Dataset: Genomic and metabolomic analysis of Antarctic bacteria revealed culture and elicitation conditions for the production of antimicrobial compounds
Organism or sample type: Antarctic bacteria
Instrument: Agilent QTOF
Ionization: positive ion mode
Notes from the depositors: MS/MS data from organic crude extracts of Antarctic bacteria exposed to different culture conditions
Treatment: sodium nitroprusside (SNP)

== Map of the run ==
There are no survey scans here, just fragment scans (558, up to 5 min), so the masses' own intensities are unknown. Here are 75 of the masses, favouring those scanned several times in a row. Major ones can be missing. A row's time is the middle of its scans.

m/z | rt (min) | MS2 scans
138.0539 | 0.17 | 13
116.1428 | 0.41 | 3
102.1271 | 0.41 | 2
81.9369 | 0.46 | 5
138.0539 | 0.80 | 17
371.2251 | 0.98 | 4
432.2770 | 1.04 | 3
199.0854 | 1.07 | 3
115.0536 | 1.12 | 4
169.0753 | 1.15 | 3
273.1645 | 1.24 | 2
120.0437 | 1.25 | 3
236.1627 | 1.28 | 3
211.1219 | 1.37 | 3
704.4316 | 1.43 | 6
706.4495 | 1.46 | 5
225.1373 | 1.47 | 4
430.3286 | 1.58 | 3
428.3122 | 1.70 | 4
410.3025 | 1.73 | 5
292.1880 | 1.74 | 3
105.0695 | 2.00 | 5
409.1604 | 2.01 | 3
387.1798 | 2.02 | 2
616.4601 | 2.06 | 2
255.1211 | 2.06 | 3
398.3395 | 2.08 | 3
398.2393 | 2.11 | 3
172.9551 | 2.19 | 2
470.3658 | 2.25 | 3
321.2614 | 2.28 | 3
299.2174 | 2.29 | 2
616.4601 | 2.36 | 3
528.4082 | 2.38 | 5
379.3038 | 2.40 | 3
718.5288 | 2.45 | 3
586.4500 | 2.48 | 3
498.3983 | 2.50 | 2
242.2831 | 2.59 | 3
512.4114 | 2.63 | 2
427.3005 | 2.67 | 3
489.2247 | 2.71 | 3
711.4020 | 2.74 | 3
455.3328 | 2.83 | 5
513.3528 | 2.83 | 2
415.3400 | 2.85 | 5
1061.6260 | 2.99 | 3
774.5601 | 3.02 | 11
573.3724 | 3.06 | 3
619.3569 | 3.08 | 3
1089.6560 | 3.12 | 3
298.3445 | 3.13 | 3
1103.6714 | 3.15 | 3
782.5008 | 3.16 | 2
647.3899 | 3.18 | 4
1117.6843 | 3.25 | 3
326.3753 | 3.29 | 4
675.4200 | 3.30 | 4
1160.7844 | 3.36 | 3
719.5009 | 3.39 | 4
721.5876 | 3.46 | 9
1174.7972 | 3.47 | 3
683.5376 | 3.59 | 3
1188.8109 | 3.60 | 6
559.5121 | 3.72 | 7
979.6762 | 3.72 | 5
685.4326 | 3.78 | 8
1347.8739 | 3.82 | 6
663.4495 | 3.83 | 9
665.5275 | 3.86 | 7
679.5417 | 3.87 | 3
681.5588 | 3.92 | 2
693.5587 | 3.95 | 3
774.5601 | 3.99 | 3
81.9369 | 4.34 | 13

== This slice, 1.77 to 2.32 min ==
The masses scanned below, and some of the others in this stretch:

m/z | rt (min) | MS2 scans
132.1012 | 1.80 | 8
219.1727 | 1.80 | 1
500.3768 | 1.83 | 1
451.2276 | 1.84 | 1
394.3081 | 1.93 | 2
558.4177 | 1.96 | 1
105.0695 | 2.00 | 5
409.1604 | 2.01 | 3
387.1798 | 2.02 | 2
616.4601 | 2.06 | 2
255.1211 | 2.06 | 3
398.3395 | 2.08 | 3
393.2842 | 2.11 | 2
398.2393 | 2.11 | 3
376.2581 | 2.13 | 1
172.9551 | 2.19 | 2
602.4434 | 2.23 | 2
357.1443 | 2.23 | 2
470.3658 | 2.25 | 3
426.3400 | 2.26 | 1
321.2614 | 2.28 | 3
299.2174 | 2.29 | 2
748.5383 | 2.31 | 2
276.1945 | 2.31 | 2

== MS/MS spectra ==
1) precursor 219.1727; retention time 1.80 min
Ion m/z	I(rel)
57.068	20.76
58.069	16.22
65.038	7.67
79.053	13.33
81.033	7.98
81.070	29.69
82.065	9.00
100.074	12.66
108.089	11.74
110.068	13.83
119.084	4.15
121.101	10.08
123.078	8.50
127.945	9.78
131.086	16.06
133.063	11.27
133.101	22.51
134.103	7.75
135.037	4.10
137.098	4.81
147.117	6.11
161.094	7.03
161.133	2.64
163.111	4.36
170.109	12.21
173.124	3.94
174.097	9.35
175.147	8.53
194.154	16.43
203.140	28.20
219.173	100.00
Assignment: Best ion formula, uncertain: C15H23O+. (p = 0.86).
Ranked candidates for C15H22O [M+H]+:
  10% Nootkatone, C=C(C)C1CCC2=CC(=O)CC(C)C2(C)C1
  3% Solavetivone, C=C(C)C1CCC2(C1)C(C)=CC(=O)CC2C
  87% none of these
Annotated peaks:
  65.038 C5H5+
  79.053 C6H7+
  81.033 C5H5O+
  81.070 C6H9+
  119.084 C9H11+
  121.101 C9H13+ loss of C6H10O
  131.086 C10H11+ loss of C5H12O
  133.063 C9H9O+ loss of C6H14
  133.101 C10H13+ loss of C5H10O
  147.117 C11H15+ loss of C4H8O
  161.094 C11H13O+ loss of C4H10
  161.133 C12H17+ loss of C3H6O
  163.111 C11H15O+ loss of C4H8
  175.147 C13H19+ loss of C2H4O
  203.140 C14H19O+ loss of CH4
  219.173 precursor

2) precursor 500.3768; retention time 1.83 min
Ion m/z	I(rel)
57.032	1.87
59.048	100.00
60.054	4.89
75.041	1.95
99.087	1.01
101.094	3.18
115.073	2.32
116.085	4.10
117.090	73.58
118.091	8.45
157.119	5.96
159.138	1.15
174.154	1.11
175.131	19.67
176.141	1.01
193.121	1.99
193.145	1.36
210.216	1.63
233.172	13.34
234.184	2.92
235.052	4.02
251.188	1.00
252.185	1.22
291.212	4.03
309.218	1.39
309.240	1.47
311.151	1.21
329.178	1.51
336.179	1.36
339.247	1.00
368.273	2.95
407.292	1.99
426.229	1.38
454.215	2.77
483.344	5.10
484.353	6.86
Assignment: Tentatively PPG (8), CC(O)COC(C)COC(C)COC(C)COC(C)COC(C)COC(C)COC(C)CO (C24H50O9, [M+NH4]+). (p = 0.70). Class: Organooxygen compounds.
Ranked candidates for C24H50O9 [M+NH4]+:
  70% PPG (8), CC(O)COC(C)COC(C)COC(C)COC(C)COC(C)COC(C)COC(C)CO
  6% CC(O)COC(C)COC(C)COC(C)COCC(C)OCC(C)OCC(C)OCC(C)O
  24% none of these
Annotated peaks:
  59.048 C3H7O+
  117.090 C6H13O2+
  175.131 C9H19O3+
  233.172 C12H25O4+

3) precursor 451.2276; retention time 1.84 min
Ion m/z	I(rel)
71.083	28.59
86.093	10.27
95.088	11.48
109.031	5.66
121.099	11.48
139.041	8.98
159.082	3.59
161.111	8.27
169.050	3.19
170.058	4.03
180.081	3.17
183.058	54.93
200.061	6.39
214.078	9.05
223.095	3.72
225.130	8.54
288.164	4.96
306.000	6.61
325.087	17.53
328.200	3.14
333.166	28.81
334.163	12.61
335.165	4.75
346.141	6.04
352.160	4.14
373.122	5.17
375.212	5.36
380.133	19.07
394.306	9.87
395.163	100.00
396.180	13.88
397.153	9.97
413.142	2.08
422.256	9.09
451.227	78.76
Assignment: Likely formula C22H36O8 ([M+Na]+, ion C22H36NaO8+). Another ion of the same compound would help confirm this. (p = 0.85).
Annotated peaks:
  325.087 C13H18NaO8+
  395.163 C18H28NaO8+ loss of C4H8
  451.227 precursor

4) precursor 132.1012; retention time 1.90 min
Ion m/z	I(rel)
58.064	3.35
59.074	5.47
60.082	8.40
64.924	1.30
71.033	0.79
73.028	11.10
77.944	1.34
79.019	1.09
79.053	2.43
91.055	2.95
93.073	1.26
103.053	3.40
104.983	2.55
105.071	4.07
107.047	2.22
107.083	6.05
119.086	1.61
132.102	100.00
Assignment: Ion formula C6H14NO2+; adduct and structure open. (p = 1.00).
Ranked candidates:
  9% (2-hydroxy-3-oxopropyl)-trimethylazanium, C[N+](C)(C)CC(O)C=O as [M]+
  7% Beta-alanine betaine, C[N+](C)(C)CCC(=O)[O-] as [M+H]+
  84% none of these
Annotated peaks:
  58.064 C3H8N+ loss of C3H6O2
  60.082 C3H10N+ loss of C3H4O2
  73.028 C3H5O2+ loss of C3H9N
  79.053 C6H7+ loss of 2 H2O + NH3
  132.102 precursor

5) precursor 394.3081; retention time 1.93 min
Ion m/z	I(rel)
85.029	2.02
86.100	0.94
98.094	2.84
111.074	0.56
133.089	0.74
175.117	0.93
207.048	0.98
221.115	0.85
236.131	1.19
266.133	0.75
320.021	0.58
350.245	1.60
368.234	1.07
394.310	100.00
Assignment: Best ion formula, uncertain: C27H40NO+. A better scan would help confirm this.

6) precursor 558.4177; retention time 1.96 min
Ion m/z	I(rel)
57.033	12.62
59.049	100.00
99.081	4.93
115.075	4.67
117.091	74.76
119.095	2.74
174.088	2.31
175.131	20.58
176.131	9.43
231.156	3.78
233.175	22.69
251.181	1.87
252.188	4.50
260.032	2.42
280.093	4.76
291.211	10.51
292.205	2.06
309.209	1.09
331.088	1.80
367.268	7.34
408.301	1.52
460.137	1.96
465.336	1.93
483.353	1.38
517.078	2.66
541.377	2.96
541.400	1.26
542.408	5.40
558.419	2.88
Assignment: Likely PPG (9), CC(O)COC(C)COC(C)COC(C)COC(C)COC(C)COC(C)COC(C)COC(C)CO (C27H56O10, [M+NH4]+). (p = 0.84). Class: Organooxygen compounds.
Ranked candidates for C27H56O10 [M+NH4]+:
  84% PPG (9), CC(O)COC(C)COC(C)COC(C)COC(C)COC(C)COC(C)COC(C)COC(C)CO
  16% none of these
Annotated peaks:
  57.033 C3H5O+
  59.049 C3H7O+
  99.081 C6H11O+
  115.075 C6H11O2+
  117.091 C6H13O2+
  175.131 C9H19O3+
  233.175 C12H25O4+
  291.211 C22H27+
  367.268 C18H39O7+
  558.419 precursor

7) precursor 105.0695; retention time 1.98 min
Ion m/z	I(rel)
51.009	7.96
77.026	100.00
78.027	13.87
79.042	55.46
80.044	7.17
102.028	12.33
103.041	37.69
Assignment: Best ion formula, uncertain: C8H9+. A better scan would help confirm this.

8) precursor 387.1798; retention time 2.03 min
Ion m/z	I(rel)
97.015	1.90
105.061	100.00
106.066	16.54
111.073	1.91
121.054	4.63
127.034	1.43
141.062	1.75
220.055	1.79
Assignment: Ion formula C22H27O6+; adduct and structure open. A better scan would help confirm this. Much of the strong signal is not assigned to this ion.

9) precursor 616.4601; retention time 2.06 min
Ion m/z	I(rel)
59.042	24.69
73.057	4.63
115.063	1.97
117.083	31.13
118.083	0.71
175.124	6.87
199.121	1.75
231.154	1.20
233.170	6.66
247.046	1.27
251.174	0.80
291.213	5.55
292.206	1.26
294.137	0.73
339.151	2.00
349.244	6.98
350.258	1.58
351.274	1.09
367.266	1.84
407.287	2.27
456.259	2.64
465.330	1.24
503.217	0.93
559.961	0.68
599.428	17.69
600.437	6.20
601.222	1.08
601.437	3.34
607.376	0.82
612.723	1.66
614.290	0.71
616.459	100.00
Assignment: Ion formula C30H66NO11+; adduct and structure open. A better scan would help confirm this.

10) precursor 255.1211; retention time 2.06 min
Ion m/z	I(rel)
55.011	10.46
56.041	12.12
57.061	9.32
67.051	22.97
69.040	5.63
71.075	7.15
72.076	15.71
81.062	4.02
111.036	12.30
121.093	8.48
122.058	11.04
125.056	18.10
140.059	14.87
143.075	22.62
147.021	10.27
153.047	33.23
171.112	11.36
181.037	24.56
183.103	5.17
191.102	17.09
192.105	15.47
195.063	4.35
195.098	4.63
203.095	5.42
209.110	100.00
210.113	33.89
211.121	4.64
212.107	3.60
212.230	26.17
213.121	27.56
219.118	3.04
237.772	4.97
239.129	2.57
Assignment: Best ion formula, uncertain: C13H19O5+. A better scan would help confirm this. Much of the strong signal is not assigned to this ion.

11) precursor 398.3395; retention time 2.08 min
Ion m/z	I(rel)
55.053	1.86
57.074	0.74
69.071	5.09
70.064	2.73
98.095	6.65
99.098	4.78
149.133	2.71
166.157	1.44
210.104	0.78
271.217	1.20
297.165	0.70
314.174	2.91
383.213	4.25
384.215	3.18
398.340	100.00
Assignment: Tentatively Solanidine, CC1CCC2C(C)C3C(CC4C5CC=C6CC(O)CCC6(C)C5CCC43C)N2C1 (C27H43NO, [M+H]+). (p = 0.67). Class: Steroids and steroid derivatives. A better scan would help confirm this.
Ranked candidates for C27H43NO [M+H]+:
  67% Solanidine, CC1CCC2C(C)C3C(CC4C5CC=C6CC(O)CCC6(C)C5CCC43C)N2C1
  13% CC1CCC2C(C)C3C(CC4C5CCC6=CC(O)CCC6(C)C5CCC43C)N2C1
  20% none of these
Annotated peaks:
  55.053 C4H7+
  69.071 C5H9+
  70.064 C4H8N+
  98.095 C6H12N+
  149.133 C11H17+
  166.157 C11H20N+
  398.340 precursor

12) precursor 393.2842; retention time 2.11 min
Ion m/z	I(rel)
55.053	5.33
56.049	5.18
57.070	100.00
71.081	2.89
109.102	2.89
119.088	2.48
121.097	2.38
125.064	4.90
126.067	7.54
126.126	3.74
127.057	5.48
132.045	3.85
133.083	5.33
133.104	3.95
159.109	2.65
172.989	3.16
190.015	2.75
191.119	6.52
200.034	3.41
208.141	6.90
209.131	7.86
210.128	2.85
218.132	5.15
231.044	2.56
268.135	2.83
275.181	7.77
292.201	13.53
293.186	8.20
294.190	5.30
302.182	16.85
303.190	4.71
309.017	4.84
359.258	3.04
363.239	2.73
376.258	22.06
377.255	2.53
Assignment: Tentatively CC(C)(C)C(=O)Nc1cc(NC(=O)C(C)(C)C)cc(NC(=O)C(C)(C)C)c1 (C21H33N3O3, [M+NH4]+). (p = 0.67).
Ranked candidates for C21H33N3O3 [M+NH4]+:
  67% CC(C)(C)C(=O)Nc1cc(NC(=O)C(C)(C)C)cc(NC(=O)C(C)(C)C)c1
  4% CC(C)(C)C(=O)Nc1cccc(NC(=O)C(C)(C)C)c1NC(=O)C(C)(C)C
  29% none of these
Annotated peaks:
  55.053 C4H7+
  56.049 C3H6N+
  57.070 C4H9+
  191.119 C11H15N2O+
  209.131 C16H17+
  292.201 C16H26N3O2+
  293.186 C16H25N2O3+
  376.258 C21H34N3O3+ loss of NH3

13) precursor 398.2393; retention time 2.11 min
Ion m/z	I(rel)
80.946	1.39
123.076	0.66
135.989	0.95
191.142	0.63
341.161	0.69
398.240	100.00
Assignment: Comes out with scan 12, and the two masses fit one molecule, C21H33N3O3, as [M+NH4]+ there and [M+Na]+ here. That would make the ion C21H33N3NaO3+.
Annotated peaks:
  123.076 C3H11N2O3+
  398.240 precursor

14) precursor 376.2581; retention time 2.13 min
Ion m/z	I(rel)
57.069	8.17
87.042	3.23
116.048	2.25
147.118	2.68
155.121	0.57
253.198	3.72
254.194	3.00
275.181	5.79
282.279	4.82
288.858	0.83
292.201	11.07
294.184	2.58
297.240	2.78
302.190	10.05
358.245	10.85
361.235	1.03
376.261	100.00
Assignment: Appears at about the same time as scan 12, and together they fit one molecule, C21H33N3O3, as [M+NH4]+ there and [M+H]+ here. Tentatively CC(C)(C)C(=O)Nc1cc(NC(=O)C(C)(C)C)cc(NC(=O)C(C)(C)C)c1 (C21H33N3O3, [M+H]+). (p = 0.56).
Ranked candidates for C21H33N3O3 [M+H]+:
  56% CC(C)(C)C(=O)Nc1cc(NC(=O)C(C)(C)C)cc(NC(=O)C(C)(C)C)c1
  3% CC(C)(C)C(=O)Nc1ccc(NC(=O)C(C)(C)C)c(NC(=O)C(C)(C)C)c1
  41% none of these
Annotated peaks:
  57.069 C4H9+
  116.048 C8H6N+
  147.118 C11H15+
  292.201 C16H26N3O2+ loss of C5H8O
  294.184 C20H24NO+
  358.245 C21H32N3O2+ loss of H2O
  376.261 precursor

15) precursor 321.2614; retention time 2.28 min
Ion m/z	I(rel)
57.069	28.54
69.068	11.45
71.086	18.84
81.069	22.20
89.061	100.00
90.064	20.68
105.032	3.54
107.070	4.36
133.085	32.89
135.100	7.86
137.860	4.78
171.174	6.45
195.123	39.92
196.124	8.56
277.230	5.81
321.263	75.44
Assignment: Likely formula C17H36O5 ([M+H]+, ion C17H37O5+). (p = 0.93). Class: Organooxygen compounds.
Annotated peaks:
  57.069 C4H9+
  71.086 C5H11+
  81.069 C6H9+
  107.070 C4H11O3+
  135.100 C6H15O3+
  171.174 C11H23O+
  195.123 C8H19O5+
  321.263 precursor

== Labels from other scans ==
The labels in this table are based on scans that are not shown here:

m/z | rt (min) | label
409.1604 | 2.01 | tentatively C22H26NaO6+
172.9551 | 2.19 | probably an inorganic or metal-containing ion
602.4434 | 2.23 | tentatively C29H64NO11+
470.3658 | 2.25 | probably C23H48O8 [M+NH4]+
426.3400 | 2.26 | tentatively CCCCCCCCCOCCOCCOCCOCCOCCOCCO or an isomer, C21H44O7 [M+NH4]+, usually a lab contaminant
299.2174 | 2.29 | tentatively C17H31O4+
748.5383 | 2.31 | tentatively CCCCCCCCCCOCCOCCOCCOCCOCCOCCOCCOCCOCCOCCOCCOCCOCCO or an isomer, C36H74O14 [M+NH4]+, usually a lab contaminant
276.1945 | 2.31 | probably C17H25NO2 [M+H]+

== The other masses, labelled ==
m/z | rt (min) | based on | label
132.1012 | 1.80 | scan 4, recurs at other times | C6H14NO2+ (perhaps background, or a peak's tail)
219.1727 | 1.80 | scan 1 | tentatively C15H23O+
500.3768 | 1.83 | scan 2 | tentatively PPG (8), C24H50O9 [M+NH4]+, usually a lab contaminant
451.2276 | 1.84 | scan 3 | probably C22H36O8 [M+Na]+
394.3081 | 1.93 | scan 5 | tentatively C27H40NO+
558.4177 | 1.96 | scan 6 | likely PPG (9), C27H56O10 [M+NH4]+, usually a lab contaminant
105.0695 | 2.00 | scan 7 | tentatively C8H9+
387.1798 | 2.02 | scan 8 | probably C22H27O6+ (the spectrum may be mixed)
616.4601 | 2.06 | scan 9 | probably C30H66NO11+
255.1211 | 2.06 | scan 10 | tentatively C13H19O5+ (the spectrum may be mixed)
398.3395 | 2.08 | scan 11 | tentatively Solanidine, C27H43NO [M+H]+
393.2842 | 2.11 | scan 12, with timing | probably [M+NH4]+ of the molecule that gives 376.2581 (C21H33N3O3), usually a lab contaminant
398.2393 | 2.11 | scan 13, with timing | probably [M+Na]+ of the molecule that gives 376.2581 (C21H33N3O3), usually a lab contaminant
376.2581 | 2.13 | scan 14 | tentatively CC(C)(C)C(=O)Nc1cc(NC(=O)C(C)(C)C)cc(NC(=O)C(C)(C)C)c1, C21H33N3O3 [M+H]+, usually a lab contaminant
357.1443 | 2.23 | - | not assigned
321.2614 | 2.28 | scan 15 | probably C17H36O5 [M+H]+

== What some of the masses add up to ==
- At 2.13 min, 3 masses probably come from one molecule, tentatively CC(C)(C)C(=O)Nc1cc(NC(=O)C(C)(C)C)cc(NC(=O)C(C)(C)C)c1 (C21H33N3O3), usually a lab contaminant: 376.2581 [M+H]+, 398.2393 [M+Na]+ and 393.2842 [M+NH4]+.